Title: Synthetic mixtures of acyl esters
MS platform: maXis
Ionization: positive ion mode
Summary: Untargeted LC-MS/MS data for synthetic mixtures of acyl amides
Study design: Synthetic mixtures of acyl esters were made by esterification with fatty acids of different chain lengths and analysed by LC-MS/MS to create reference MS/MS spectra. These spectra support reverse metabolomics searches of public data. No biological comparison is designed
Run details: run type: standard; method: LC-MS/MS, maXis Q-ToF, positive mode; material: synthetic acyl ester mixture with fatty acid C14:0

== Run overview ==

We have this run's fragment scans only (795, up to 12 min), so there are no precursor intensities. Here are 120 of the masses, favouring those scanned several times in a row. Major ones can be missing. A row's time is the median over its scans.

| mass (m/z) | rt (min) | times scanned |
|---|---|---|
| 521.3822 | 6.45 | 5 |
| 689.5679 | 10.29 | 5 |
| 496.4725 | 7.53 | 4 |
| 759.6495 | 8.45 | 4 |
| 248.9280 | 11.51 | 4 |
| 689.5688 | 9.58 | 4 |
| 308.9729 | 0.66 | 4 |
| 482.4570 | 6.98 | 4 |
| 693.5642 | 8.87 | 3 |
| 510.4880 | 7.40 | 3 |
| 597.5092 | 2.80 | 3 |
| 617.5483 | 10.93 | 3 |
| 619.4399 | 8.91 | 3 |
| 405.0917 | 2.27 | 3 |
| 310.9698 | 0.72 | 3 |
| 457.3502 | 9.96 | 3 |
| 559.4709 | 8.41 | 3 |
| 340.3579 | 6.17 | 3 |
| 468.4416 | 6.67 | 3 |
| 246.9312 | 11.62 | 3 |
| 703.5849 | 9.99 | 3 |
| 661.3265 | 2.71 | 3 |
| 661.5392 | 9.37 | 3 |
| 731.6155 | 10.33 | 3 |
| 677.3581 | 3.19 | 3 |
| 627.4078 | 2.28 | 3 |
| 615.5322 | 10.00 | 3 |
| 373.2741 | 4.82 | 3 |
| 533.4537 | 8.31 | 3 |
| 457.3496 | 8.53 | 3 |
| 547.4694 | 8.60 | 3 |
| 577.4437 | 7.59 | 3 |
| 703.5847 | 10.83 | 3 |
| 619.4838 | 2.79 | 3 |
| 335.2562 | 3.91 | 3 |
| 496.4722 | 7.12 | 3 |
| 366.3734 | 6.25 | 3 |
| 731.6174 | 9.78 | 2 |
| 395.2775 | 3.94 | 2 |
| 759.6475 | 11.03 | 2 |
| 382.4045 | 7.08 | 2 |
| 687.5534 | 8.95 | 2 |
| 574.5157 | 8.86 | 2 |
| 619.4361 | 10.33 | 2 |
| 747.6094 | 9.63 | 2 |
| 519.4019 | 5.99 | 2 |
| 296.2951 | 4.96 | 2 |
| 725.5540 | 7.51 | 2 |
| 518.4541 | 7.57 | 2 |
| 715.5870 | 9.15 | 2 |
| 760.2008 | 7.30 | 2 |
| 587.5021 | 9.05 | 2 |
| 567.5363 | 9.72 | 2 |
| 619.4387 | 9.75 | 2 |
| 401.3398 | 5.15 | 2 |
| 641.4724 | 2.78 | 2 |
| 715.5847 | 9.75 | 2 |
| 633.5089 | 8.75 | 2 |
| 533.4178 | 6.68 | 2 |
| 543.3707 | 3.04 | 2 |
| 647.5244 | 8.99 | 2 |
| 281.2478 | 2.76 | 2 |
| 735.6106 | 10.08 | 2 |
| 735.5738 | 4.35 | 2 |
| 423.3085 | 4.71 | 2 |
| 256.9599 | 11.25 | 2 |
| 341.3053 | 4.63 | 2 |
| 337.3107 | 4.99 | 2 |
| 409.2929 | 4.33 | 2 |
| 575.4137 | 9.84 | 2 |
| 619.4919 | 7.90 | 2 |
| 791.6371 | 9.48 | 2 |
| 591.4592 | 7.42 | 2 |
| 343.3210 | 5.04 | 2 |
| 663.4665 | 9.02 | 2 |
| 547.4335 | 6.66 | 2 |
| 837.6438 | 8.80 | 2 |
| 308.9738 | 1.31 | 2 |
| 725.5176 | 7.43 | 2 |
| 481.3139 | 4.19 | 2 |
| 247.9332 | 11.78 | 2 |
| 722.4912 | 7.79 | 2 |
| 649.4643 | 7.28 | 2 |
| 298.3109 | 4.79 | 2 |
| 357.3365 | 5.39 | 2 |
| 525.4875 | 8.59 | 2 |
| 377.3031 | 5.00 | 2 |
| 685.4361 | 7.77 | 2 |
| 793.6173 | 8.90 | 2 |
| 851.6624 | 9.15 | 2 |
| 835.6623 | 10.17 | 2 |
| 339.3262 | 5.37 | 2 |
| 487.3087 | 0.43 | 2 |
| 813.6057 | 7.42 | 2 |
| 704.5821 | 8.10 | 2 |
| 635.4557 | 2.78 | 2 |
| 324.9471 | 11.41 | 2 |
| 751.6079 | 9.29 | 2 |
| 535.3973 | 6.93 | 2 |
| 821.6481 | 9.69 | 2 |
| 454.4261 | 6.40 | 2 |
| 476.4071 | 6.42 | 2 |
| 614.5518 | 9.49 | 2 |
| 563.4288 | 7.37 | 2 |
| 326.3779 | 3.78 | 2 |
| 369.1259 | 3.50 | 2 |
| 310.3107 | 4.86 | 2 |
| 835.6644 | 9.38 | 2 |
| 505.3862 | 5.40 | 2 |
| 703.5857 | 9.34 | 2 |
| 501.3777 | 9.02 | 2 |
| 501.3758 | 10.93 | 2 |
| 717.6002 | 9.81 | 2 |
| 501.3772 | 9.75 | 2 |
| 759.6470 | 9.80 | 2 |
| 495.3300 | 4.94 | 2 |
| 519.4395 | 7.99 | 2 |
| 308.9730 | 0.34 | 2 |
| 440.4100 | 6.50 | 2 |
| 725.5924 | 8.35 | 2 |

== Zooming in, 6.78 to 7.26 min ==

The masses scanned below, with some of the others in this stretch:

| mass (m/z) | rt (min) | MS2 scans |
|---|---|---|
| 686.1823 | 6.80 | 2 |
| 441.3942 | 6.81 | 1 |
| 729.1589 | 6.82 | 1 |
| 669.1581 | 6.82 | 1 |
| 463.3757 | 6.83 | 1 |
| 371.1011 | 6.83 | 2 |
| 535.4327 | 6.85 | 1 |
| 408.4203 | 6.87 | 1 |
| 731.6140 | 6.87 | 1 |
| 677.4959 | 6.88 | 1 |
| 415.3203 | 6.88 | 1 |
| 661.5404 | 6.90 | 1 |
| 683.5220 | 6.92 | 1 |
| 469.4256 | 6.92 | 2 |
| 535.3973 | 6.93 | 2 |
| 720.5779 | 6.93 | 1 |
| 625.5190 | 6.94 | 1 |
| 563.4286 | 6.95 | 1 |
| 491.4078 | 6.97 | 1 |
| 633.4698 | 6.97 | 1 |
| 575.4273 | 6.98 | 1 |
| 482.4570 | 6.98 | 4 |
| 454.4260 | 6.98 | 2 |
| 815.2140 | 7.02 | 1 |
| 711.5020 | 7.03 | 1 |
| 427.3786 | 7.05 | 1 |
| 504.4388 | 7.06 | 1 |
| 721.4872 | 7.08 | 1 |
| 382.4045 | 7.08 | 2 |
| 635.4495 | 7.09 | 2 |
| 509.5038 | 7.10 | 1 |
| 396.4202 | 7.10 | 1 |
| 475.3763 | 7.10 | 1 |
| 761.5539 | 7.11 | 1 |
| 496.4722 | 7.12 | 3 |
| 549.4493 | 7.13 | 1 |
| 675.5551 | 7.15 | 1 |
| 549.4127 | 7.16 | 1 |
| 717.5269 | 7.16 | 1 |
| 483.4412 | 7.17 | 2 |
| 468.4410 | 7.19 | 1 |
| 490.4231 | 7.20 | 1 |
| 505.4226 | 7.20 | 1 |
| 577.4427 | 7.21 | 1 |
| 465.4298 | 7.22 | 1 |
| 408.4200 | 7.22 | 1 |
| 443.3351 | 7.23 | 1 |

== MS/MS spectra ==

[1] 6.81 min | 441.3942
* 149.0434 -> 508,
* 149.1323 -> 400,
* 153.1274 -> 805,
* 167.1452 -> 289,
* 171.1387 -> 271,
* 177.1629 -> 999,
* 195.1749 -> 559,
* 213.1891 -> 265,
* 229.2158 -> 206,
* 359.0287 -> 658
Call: C27H52O4, seen as [M+H]+. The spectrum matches 3-hydroxy tridecanoic acid-C14:0, CCCCCCCCCCCCCC(=O)OC(CCCCCCCCCC)CC(=O)O (MSI level 2). The spectrum does not place double bonds or branches.
Peaks:
  149.1323 = C11H17+
  153.1274 = C10H17O+
  171.1387 = C10H19O2+
  177.1629 = C13H21+
  195.1749 = C13H23O+
  229.2158 = C14H29O2+

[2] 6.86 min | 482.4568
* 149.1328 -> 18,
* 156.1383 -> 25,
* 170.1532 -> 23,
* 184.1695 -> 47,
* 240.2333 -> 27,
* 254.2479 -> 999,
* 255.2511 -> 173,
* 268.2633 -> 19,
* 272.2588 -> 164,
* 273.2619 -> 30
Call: Ion C30H60NO3+, likely [M+H]+ of C30H59NO3; structure open. Class: Fatty Acyls.
Peaks:
  184.1695 = C11H22NO+
  254.2479 = C16H32NO+
  272.2588 = C16H34NO2+
Candidates for C30H59NO3 [M+H]+, with the chance of each:
  CCCCCCCCCCCCCC(=O)NCCCCCCCCCCCCCCCC(=O)O (in silico) (13%)
  N-(2-hydroxyethyl)-N-tetradecanoyltetradecanamide, CCCCCCCCCCCCCC(=O)N(CCO)C(=O)CCCCCCCCCCCCC (11%)
  none of these (76%)

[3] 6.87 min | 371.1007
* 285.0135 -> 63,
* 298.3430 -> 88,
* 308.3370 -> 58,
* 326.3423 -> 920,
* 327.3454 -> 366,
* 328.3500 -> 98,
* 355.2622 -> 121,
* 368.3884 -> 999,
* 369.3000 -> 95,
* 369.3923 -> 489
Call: Likely siloxane background ion. This scan alone may not settle the call.

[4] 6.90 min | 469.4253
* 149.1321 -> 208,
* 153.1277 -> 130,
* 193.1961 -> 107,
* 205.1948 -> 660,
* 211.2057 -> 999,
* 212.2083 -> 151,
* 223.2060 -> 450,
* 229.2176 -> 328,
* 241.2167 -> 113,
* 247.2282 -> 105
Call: [M+H]+ of C29H56O4; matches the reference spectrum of OC(=O)CCCCCCCCCCCCCCOC(=O)CCCCCCCCCCCCC. Branching and double-bond position are not determined by this spectrum.
Peaks:
  149.1321 = C11H17+
  153.1277 = C10H17O+
  205.1948 = C15H25+
  211.2057 = C14H27O+
  223.2060 = C15H27O+
  241.2167 = C15H29O2+

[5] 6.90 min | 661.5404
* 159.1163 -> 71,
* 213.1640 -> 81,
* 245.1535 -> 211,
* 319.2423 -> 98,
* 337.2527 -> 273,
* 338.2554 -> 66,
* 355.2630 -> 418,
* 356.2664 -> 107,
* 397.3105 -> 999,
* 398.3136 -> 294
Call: Composition C41H73O6+; not identified further. Much of the strong signal is not assigned to this ion.

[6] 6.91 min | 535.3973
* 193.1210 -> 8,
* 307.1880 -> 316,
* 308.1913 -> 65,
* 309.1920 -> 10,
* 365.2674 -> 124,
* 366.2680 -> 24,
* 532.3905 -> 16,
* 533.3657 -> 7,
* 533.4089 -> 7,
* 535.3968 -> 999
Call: Ion C30H56NaO6+, likely [M+Na]+ of C30H56O6; structure open.
Peaks:
  307.1880 = C16H28NaO4+
  365.2674 = C22H37O4+
  535.3968 = precursor

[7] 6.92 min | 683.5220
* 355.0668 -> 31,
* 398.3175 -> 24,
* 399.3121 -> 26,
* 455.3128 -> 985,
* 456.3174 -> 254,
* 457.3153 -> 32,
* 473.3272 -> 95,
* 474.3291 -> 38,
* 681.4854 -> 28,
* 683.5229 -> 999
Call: [M+Na]+ of C41H72O6; probably cholic acid-C17:0, CCCCCCCCCCCCCCCCC(=O)OC1CCC2(C)C(C1)CC(O)C1C2CC(O)C2(C)C(C(C)CCC(=O)O)CCC12 or a near isomer. This ion alone may not settle the call.
Peaks:
  455.3128 = C27H44NaO4+
  473.3272 = C29H45O5+
  683.5229 = precursor

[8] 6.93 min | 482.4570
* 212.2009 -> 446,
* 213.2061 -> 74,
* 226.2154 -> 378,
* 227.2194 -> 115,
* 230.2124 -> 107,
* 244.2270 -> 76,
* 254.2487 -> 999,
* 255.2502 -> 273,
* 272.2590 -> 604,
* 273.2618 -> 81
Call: Ion C30H60NO3+, likely [M+H]+ of C30H59NO3; structure open.

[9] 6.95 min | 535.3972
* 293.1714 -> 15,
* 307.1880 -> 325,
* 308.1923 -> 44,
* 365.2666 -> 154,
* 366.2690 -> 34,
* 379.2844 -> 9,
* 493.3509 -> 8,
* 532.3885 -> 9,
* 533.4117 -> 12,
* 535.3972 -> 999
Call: Ion C30H56NaO6+, likely [M+Na]+ of C30H56O6; structure open.
Peaks:
  293.1714 = C15H26NaO4+
  307.1880 = C16H28NaO4+
  365.2666 = C20H38NaO4+
  535.3972 = precursor

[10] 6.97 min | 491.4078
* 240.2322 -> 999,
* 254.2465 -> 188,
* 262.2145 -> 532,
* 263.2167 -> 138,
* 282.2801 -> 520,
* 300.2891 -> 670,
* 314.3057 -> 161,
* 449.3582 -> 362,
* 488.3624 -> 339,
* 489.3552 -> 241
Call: Appears at about the same time as scan 4, and the two masses fit one molecule, C29H56O4, as [M+H]+ there and [M+Na]+ here. So this ion is probably C29H56NaO4+.

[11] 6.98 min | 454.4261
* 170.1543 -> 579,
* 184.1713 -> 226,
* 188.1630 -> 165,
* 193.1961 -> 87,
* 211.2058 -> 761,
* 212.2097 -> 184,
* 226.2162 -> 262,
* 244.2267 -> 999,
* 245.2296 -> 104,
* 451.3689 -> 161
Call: Ion C28H56NO3+, likely [M+H]+ of C28H55NO3; structure open. Class: Fatty Acyls. This scan alone may not settle the call.
Peaks:
  170.1543 = C10H20NO+
  211.2058 = C14H27O+
  226.2162 = C14H28NO+
  244.2267 = C14H30NO2+
Candidates for C28H55NO3 [M+H]+, with the chance of each:
  [(3R)-1-amino-1-oxopentadecan-3-yl] tridecanoate, CCCCCCCCCCCCC(=O)OC(CCCCCCCCCCCC)CC(N)=O (25%)
  none of these (75%)

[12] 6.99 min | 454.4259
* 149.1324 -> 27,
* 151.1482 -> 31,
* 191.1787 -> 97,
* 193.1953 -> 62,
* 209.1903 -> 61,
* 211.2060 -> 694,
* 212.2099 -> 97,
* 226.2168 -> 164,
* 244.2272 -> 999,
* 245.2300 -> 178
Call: Composition C28H56NO3+; not identified further.
Peaks:
  191.1787 = C14H23+
  193.1953 = C14H25+
  209.1903 = C14H25O+
  211.2060 = C14H27O+
  226.2168 = C14H28NO+
  244.2272 = C14H30NO2+

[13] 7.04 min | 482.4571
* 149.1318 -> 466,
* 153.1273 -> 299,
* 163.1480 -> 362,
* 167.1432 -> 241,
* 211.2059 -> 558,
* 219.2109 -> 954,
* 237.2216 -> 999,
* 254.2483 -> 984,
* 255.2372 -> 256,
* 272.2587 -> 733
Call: Ion C30H60NO3+, likely [M+H]+ of C30H59NO3; structure open. Class: Fatty Acyls.
Peaks:
  149.1318 = C11H17+
  153.1273 = C10H17O+
  163.1480 = C12H19+
  167.1432 = C11H19O+
  211.2059 = C14H27O+
  219.2109 = C16H27+
  237.2216 = C16H29O+
  254.2483 = C16H32NO+
  272.2587 = C16H34NO2+

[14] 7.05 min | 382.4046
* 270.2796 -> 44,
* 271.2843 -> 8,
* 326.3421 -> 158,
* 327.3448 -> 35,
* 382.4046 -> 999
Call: Ion C25H52NO+, likely [M+H]+ of C25H51NO; structure open.
Peaks:
  270.2796 = C17H36NO+
  326.3421 = C21H44NO+
  382.4046 = precursor

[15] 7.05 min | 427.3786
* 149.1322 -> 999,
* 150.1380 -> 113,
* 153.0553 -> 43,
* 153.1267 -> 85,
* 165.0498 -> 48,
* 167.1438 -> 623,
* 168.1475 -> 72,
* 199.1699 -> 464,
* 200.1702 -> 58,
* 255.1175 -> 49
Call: Ion C26H51O4+, likely [M+H]+ of C26H50O4; structure open. Class: Fatty Acyls.
Peaks:
  149.1322 = C11H17+
  153.1267 = C10H17O+
  167.1438 = C11H19O+
  199.1699 = C12H23O2+
Candidates for C26H50O4 [M+H]+, with the chance of each:
  3-tetradecanoyloxydodecanoic acid, CCCCCCCCCCCCCC(=O)OC(CCCCCCCCC)CC(=O)O (19%)
  3-pentadecanoyloxyundecanoic acid, CCCCCCCCCCCCCCC(=O)OC(CCCCCCCC)CC(=O)O (9%)
  CCCCCCCCCCCCC(CC(=O)O)OC(=O)CCCCCCCCCC (in silico) (5%)
  none of these (67%)

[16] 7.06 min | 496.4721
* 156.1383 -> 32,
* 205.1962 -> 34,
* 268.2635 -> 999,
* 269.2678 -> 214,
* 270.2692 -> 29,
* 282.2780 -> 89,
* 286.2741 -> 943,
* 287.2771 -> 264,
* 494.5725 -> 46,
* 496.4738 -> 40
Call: Ion C31H62NO3+, likely [M+H]+ of C31H61NO3; structure open.
Peaks:
  268.2635 = C17H34NO+
  286.2741 = C17H36NO2+
  496.4738 = precursor

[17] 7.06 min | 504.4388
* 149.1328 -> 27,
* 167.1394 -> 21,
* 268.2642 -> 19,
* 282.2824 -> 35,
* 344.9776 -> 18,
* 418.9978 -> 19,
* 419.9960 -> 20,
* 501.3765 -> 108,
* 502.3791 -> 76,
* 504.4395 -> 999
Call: This mass peaks at the same time as that of scan 2, and the two masses fit one molecule, C30H59NO3, as [M+H]+ there and [M+Na]+ here. So this ion is probably C30H59NNaO3+.

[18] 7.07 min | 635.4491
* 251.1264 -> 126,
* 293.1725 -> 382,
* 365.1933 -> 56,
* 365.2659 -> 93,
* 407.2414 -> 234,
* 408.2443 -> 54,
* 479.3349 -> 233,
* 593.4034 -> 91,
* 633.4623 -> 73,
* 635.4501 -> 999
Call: Ion formula probably C35H64NaO8+. This scan alone may not settle the call.
Peaks:
  293.1725 = C15H26NaO4+
  365.1933 = C18H30NaO6+
  365.2659 = C20H38NaO4+
  407.2414 = C21H36NaO6+
  479.3349 = C26H48NaO6+
  593.4034 = C32H58NaO8+
  635.4501 = precursor

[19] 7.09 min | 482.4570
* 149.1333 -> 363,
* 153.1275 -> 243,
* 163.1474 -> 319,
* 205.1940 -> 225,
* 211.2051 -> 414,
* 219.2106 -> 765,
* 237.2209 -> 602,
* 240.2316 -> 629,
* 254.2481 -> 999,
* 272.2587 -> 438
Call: Ion C30H60NO3+, likely [M+H]+ of C30H59NO3; structure open. Class: Fatty Acyls.
Peaks:
  149.1333 = C11H17+
  153.1275 = C10H17O+
  163.1474 = C12H19+
  205.1940 = C15H25+
  211.2051 = C14H27O+
  219.2106 = C16H27+
  237.2209 = C16H29O+
  240.2316 = C15H30NO+
  254.2481 = C16H32NO+
  272.2587 = C16H34NO2+

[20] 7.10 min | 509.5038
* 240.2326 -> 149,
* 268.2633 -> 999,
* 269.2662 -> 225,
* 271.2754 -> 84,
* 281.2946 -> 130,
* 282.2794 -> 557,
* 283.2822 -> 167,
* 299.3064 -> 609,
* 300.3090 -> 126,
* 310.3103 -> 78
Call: Ion C32H65N2O2+, likely [M+H]+ of C32H64N2O2; structure open. This scan alone may not settle the call.
Peaks:
  240.2326 = C15H30NO+
  268.2633 = C17H34NO+
  281.2946 = C18H37N2+
  282.2794 = C18H36NO+
  299.3064 = C18H39N2O+
  310.3103 = C20H40NO+

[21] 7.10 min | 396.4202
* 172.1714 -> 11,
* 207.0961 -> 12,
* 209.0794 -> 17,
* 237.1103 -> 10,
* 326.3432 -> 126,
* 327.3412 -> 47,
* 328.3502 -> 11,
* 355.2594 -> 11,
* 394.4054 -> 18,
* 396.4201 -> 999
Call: Composition C26H54NO+; not identified further. This scan alone may not settle the call.

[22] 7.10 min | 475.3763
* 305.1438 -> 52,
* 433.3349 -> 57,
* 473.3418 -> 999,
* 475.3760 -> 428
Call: Composition C28H52NaO4+; not identified further. This ion alone may not settle the call. Much of the strong signal is not assigned to this ion.

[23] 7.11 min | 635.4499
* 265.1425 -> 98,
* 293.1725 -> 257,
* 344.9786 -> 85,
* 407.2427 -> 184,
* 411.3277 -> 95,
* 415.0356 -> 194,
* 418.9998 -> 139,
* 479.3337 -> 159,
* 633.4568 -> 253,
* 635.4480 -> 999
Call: Ion formula probably C35H64NaO8+. This scan alone may not settle the call.

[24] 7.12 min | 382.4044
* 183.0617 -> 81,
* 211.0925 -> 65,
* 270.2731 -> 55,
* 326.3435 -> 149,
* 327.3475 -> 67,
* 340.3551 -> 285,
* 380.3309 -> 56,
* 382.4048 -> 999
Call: Composition C25H52NO+; not identified further. This scan alone may not settle the call.

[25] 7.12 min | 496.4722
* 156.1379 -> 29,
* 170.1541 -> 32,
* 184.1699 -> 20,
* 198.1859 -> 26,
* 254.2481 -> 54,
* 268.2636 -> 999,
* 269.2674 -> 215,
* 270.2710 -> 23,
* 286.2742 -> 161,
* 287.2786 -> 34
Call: Ion C31H62NO3+, likely [M+H]+ of C31H61NO3; structure open.
Peaks:
  254.2481 = C16H32NO+
  268.2636 = C17H34NO+
  286.2742 = C17H36NO2+

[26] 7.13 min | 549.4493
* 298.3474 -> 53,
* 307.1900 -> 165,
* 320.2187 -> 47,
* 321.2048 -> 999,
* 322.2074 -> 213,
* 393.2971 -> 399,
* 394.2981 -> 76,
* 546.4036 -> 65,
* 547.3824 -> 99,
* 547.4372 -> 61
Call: Ion formula probably C32H62NaO5+. This ion alone may not settle the call.

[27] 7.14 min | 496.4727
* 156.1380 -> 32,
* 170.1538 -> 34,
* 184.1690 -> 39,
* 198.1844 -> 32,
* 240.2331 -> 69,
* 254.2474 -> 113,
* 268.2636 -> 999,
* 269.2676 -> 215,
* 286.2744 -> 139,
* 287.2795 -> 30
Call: Ion C31H62NO3+, likely [M+H]+ of C31H61NO3; structure open.
Peaks:
  254.2474 = C16H32NO+
  268.2636 = C17H34NO+
  286.2744 = C17H36NO2+

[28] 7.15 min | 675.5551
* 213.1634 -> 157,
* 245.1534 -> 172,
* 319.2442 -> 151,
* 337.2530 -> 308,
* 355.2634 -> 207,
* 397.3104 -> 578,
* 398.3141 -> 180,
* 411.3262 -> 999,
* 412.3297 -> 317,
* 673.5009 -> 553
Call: Unknown.

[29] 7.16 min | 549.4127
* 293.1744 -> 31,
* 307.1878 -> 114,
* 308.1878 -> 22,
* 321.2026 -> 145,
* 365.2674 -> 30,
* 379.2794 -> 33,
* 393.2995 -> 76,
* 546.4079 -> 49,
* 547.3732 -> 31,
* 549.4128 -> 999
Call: Ion C31H58NaO6+, likely [M+Na]+ of C31H58O6; structure open. Class: Glycerolipids. This scan alone may not settle the call.
Peaks:
  293.1744 = C17H25O4+
  307.1878 = C16H28NaO4+
  321.2026 = C17H30NaO4+
  365.2674 = C22H37O4+
  393.2995 = C24H41O4+
  549.4128 = precursor

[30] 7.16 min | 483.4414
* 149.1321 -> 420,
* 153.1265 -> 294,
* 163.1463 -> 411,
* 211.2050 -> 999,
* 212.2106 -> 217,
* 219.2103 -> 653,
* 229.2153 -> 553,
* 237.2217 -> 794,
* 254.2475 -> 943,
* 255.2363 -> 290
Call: Ion C30H59O4+, likely [M+H]+ of C30H58O4; structure open. Class: Fatty Acyls.
Peaks:
  149.1321 = C11H17+
  153.1265 = C10H17O+
  211.2050 = C14H27O+
  219.2103 = C16H27+
  229.2153 = C14H29O2+
  237.2217 = C16H29O+
Candidates for C30H58O4 [M+H]+, with the chance of each:
  3-tetradecanoyloxyhexadecanoic acid, CCCCCCCCCCCCCC(=O)OC(CCCCCCCCCCCCC)CC(=O)O (15%)
  none of these (85%)

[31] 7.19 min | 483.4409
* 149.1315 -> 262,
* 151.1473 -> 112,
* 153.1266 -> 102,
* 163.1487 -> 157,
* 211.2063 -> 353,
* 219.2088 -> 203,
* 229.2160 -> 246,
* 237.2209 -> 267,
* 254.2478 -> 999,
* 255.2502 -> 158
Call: Composition C30H59O4+; not identified further. Class: Fatty Acyls.
Peaks:
  149.1315 = C11H17+
  151.1473 = C11H19+
  153.1266 = C10H17O+
  163.1487 = C12H19+
  211.2063 = C14H27O+
  229.2160 = C14H29O2+
  237.2209 = C16H29O+

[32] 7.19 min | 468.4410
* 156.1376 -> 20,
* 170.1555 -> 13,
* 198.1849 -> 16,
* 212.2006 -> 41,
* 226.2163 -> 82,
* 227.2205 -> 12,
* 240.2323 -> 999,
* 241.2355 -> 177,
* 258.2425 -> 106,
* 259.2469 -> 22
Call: Ion C29H58NO3+, likely [M+H]+ of C29H57NO3; structure open. Class: Fatty Acyls.
Peaks:
  212.2006 = C13H26NO+
  226.2163 = C14H28NO+
  240.2323 = C15H30NO+
  258.2425 = C15H32NO2+

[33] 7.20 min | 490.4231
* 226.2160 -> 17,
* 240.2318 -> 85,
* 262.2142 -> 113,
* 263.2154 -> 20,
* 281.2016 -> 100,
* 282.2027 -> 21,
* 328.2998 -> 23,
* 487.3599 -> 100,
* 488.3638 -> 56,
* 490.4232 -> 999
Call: Appears at about the same time as scan 32, and the two masses fit one molecule, C29H57NO3, as [M+H]+ there and [M+Na]+ here. The ion is then C29H57NNaO3+.

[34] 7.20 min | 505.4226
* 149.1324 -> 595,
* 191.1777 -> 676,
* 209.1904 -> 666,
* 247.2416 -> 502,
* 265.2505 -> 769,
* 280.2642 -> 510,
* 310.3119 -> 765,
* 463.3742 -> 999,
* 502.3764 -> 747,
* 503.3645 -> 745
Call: Comes out with scan 30, and together they fit one molecule, C30H58O4, as [M+H]+ there and [M+Na]+ here. That would make the ion C30H58NaO4+.

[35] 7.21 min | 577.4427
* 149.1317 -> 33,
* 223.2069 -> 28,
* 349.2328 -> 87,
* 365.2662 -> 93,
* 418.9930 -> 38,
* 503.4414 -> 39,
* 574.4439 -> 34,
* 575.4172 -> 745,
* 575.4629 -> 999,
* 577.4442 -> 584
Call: Ion formula probably C33H62NaO6+. This scan alone may not settle the call. Much of the strong signal is not assigned to this ion.

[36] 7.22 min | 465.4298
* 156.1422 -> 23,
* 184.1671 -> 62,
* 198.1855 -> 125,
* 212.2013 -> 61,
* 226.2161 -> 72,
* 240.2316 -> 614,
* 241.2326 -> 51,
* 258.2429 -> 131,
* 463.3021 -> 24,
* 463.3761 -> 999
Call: Ion formula probably C30H57O3+. This ion alone may not settle the call. Much of the strong signal is not assigned to this ion.

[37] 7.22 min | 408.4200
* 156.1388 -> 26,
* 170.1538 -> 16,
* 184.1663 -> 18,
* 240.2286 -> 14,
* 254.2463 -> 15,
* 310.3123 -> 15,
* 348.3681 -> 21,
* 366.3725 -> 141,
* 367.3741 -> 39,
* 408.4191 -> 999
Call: Ion formula probably C27H54NO+. This scan alone may not settle the call.
Peaks:
  156.1388 = C9H18NO+
  170.1538 = C10H20NO+
  366.3725 = C24H48NO+
  408.4191 = precursor

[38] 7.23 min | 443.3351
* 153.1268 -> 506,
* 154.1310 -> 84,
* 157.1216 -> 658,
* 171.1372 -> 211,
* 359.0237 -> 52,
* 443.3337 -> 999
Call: Likely siloxane background ion. This scan alone may not settle the call.

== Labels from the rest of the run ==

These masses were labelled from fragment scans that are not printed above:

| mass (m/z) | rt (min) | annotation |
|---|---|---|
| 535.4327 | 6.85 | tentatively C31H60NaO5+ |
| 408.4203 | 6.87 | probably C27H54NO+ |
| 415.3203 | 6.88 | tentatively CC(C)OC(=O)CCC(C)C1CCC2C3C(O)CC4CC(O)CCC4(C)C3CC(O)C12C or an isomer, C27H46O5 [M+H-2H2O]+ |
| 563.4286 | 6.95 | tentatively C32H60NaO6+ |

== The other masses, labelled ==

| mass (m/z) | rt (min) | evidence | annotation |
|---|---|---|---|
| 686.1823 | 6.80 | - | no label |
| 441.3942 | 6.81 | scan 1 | putatively 3-hydroxy tridecanoic acid-C14:0 or an isomer, C27H52O4 [M+H]+ |
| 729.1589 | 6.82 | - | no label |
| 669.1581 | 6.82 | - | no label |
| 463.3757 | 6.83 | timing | probably [M+Na]+ of the molecule that gives 441.3942 (putatively 3-hydroxy tridecanoic acid-C14:0 or an isomer) |
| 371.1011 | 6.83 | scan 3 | probably a siloxane background ion |
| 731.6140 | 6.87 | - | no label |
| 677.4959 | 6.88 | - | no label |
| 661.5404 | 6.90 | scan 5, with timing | probably [M+H]+ of the molecule that gives 683.5220 (likely cholic acid-C17:0 or an isomer) |
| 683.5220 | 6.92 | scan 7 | likely cholic acid-C17:0 or an isomer, C41H72O6 [M+Na]+ |
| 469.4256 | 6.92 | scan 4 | putatively CCCCCCCCCCCCCC(=O)OCCCCCCCCCCCCCCC(=O)O or an isomer, C29H56O4 [M+H]+ |
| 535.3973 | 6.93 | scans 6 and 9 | probably C30H56O6 [M+Na]+ |
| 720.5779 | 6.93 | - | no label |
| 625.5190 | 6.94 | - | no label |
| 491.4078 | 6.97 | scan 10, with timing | probably [M+Na]+ of the molecule that gives 469.4256 (putatively CCCCCCCCCCCCCC(=O)OCCCCCCCCCCCCCCC(=O)O or an isomer) |
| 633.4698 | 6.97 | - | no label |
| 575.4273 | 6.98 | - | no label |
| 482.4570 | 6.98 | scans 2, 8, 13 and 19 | probably C30H59NO3 [M+H]+ |
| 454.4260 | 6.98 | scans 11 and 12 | probably C28H55NO3 [M+H]+ |
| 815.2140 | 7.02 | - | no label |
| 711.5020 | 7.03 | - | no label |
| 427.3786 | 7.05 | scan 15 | probably C26H50O4 [M+H]+ |
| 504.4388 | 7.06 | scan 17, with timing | probably [M+Na]+ of the molecule that gives 482.4570 (C30H59NO3) |
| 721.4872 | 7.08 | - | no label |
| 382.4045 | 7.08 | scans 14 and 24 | probably C25H51NO [M+H]+ |
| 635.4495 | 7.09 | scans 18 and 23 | tentatively C35H64NaO8+ |
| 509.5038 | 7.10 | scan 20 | probably C32H64N2O2 [M+H]+ |
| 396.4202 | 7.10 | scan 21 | probably C26H54NO+ |
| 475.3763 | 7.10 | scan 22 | probably C28H52NaO4+ (the spectrum may be mixed) |
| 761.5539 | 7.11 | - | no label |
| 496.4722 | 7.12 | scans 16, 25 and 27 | probably C31H61NO3 [M+H]+ |
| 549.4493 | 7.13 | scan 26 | tentatively C32H62NaO5+ |
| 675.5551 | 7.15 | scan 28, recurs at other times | no label (perhaps background, or a peak's tail) |
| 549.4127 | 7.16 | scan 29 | probably C31H58O6 [M+Na]+ |
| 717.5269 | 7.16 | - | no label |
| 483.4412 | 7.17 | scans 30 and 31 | probably C30H58O4 [M+H]+ |
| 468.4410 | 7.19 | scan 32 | probably C29H57NO3 [M+H]+ |
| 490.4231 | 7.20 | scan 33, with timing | probably [M+Na]+ of the molecule that gives 468.4410 (C29H57NO3) |
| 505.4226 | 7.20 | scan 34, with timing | probably [M+Na]+ of the molecule that gives 483.4412 (C30H58O4) |
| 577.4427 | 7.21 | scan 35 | tentatively C33H62NaO6+ (the spectrum may be mixed) |
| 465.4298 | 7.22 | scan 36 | tentatively C30H57O3+ (the spectrum may be mixed) |
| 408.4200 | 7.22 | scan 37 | tentatively C27H54NO+ |
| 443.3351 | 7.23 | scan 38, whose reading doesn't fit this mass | no label |

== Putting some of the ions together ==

- At 6.81 min, 2 masses probably come from one molecule, putatively 3-hydroxy tridecanoic acid-C14:0 or an isomer (C27H52O4): 441.3942 [M+H]+ and 463.3757 [M+Na]+.
- At 6.92 min, 2 masses probably come from one molecule, likely cholic acid-C17:0 or an isomer (C41H72O6): 683.5220 [M+Na]+ and 661.5404 [M+H]+.
- At 6.92 min, 2 masses probably come from one molecule, putatively CCCCCCCCCCCCCC(=O)OCCCCCCCCCCCCCCC(=O)O or an isomer (C29H56O4): 469.4256 [M+H]+ and 491.4078 [M+Na]+.
- At 6.98 min, 2 masses probably come from one molecule, C30H59NO3: 482.4570 [M+H]+ and 504.4388 [M+Na]+.
- At 7.17 min, 2 masses probably come from one molecule, C30H58O4: 483.4412 [M+H]+ and 505.4226 [M+Na]+.
- At 7.19 min, 2 masses probably come from one molecule, C29H57NO3: 468.4410 [M+H]+ and 490.4231 [M+Na]+.